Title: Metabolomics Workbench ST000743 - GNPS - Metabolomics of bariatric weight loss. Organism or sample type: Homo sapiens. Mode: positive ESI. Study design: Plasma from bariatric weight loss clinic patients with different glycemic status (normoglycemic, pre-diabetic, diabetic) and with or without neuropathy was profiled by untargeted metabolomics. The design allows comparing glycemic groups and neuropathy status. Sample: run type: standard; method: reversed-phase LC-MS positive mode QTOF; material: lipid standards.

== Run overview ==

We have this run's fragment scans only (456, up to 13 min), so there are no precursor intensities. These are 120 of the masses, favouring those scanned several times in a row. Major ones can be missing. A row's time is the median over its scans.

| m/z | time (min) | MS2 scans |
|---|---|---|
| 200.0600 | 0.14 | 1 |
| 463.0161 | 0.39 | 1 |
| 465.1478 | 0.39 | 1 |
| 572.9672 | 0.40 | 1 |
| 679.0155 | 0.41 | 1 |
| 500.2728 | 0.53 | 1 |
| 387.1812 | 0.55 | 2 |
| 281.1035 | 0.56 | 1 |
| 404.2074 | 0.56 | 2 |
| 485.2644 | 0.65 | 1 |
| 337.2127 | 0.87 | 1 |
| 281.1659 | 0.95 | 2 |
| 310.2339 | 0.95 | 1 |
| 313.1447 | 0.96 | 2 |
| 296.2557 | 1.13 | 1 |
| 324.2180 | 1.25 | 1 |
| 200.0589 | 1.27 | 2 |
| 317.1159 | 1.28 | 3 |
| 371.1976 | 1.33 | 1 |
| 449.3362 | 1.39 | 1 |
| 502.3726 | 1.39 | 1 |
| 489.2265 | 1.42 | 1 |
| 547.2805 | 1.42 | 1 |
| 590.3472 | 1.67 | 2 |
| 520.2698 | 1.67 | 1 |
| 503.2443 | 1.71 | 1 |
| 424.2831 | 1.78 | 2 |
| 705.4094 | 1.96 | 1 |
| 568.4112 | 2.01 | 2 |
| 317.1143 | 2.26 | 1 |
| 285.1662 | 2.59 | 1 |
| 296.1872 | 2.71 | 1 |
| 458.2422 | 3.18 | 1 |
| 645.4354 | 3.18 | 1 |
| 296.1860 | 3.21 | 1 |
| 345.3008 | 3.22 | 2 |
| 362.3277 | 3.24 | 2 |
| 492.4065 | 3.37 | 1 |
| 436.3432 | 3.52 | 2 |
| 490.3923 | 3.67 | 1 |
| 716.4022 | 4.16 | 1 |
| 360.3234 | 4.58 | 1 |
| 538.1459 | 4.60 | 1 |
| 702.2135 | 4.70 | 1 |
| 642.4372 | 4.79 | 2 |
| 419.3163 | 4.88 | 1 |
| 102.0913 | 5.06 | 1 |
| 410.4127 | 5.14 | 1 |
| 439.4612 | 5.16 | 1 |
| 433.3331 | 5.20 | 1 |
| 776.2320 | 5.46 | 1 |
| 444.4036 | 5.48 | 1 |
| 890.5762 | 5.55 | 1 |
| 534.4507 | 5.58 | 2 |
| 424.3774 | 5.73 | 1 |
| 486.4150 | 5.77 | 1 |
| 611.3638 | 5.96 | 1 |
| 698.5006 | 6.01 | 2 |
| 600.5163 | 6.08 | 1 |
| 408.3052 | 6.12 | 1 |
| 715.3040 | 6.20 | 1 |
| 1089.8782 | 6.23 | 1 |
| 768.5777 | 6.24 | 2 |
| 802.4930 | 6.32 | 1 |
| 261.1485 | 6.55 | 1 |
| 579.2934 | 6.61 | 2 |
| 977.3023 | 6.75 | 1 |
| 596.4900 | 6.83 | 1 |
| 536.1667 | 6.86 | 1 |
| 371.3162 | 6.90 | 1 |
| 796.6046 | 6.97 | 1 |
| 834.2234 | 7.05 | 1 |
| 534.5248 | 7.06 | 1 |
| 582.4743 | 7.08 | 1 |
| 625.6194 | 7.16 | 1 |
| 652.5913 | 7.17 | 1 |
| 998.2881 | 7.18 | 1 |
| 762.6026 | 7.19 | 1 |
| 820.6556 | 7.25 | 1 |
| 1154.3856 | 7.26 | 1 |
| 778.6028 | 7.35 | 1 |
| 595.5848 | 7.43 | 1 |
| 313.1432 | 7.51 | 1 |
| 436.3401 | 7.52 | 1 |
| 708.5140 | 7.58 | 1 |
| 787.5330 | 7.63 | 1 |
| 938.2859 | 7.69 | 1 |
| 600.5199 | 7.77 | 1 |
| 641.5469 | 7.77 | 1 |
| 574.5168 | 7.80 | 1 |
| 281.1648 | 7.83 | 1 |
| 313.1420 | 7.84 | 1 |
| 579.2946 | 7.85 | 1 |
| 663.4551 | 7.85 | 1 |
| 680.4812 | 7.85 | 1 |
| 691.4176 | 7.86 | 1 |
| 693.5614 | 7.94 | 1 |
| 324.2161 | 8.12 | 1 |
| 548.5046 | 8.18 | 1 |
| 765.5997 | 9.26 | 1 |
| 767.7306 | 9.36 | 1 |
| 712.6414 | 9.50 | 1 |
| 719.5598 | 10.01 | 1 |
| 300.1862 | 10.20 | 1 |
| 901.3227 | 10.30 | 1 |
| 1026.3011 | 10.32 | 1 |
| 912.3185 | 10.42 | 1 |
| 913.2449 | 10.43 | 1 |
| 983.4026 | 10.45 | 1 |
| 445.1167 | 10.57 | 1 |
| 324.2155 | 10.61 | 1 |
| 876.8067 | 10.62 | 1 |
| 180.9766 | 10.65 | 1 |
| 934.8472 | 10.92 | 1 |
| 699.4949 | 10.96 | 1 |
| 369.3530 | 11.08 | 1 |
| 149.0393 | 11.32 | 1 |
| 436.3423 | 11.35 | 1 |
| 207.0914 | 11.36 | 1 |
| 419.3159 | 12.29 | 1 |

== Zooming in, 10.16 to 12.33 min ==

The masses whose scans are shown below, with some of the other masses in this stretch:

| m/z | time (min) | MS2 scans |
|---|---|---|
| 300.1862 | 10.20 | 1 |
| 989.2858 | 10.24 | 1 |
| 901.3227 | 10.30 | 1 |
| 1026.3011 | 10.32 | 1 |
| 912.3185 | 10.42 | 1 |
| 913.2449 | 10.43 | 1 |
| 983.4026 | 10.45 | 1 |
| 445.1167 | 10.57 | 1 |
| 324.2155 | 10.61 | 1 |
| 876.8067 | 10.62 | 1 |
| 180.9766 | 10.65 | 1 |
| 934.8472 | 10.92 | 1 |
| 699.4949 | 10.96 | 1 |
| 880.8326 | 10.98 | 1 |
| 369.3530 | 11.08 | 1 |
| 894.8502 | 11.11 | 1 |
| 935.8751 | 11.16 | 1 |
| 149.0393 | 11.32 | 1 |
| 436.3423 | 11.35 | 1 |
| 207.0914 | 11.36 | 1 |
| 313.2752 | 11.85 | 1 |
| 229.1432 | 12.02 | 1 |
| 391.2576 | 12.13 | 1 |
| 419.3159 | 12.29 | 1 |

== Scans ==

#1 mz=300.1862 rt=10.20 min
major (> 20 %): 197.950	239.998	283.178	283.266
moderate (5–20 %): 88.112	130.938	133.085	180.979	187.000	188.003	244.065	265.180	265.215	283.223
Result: Low-mass fragments fit 88.112 C5H14N+. No formula scored well. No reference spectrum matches.

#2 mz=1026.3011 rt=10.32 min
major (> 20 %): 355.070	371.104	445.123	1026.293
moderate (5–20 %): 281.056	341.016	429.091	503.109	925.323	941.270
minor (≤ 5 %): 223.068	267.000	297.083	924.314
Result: Reads as siloxane background ion. Estimated probability 0.95.

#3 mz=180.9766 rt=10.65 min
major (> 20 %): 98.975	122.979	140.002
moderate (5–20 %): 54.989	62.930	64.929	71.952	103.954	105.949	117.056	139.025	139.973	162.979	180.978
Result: Reads as inorganic or metal-containing ion. Estimated probability 0.80.

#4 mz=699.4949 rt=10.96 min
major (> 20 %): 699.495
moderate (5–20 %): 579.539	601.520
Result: Likely formula C37H73O8P ([M+Na]+, ion C37H73NaO8P+). Estimated probability 0.80. Class: Glycerophospholipids.
Peak assignments: 601.520 = C37H70NaO4+; 699.495 = C37H73NaO8P+ precursor

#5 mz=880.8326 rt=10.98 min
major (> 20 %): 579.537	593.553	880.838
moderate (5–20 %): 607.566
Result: Likely formula C55H106O6 ([M+NH4]+, ion C55H110NO6+). Estimated probability 1.00.
Peak assignments: 579.537 = C37H71O4+; 593.553 = C38H73O4+; 607.566 = C39H75O4+; 880.838 = C55H110NO6+ precursor

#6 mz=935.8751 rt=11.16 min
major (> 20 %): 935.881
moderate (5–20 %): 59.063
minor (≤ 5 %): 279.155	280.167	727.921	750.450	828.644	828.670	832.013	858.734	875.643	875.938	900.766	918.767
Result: Composition C58H115N2O6+; not identified further. This ion alone may not settle the call.

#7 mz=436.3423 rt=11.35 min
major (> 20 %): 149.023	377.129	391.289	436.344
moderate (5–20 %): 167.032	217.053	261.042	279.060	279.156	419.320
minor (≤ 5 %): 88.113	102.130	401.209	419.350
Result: Low-mass fragments fit 88.113 C5H14N+. No formula scored well. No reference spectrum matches.

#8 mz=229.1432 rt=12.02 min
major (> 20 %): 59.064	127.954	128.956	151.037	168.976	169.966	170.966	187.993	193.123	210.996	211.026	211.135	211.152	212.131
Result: Best ion formula, uncertain: C12H21O4+. The call may need more than this one scan.

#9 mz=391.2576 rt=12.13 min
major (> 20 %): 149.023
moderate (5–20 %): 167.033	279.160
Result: Formula candidates: C22H35N2O4+ 0.15. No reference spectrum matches.

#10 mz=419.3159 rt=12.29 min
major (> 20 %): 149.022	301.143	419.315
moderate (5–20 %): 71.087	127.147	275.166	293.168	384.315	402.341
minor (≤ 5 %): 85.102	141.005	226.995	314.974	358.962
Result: Low-mass fragments fit 127.147 C9H19+, 85.102 C6H13+. No formula scored well. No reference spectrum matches.

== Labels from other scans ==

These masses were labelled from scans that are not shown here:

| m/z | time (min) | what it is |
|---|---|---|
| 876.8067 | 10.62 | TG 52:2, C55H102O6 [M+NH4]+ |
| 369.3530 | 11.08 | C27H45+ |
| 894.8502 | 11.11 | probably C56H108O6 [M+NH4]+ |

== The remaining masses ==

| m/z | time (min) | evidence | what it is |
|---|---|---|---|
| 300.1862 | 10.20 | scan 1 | unknown |
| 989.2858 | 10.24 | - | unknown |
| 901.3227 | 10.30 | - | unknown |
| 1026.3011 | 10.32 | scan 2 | probably a siloxane background ion |
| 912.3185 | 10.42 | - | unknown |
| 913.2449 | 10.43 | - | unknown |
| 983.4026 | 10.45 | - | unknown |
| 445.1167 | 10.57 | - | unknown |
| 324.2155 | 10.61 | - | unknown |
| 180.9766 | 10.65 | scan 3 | probably an inorganic or metal-containing ion |
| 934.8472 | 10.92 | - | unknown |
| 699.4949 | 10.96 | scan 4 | probably C37H73O8P [M+Na]+ |
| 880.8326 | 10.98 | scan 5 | probably C55H106O6 [M+NH4]+ |
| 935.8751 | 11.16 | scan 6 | probably C58H115N2O6+ |
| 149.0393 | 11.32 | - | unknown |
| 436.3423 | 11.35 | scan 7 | unknown |
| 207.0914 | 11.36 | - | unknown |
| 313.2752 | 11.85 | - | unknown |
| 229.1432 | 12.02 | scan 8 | tentatively C12H21O4+ |
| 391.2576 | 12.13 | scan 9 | unknown |
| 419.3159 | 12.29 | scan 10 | unknown |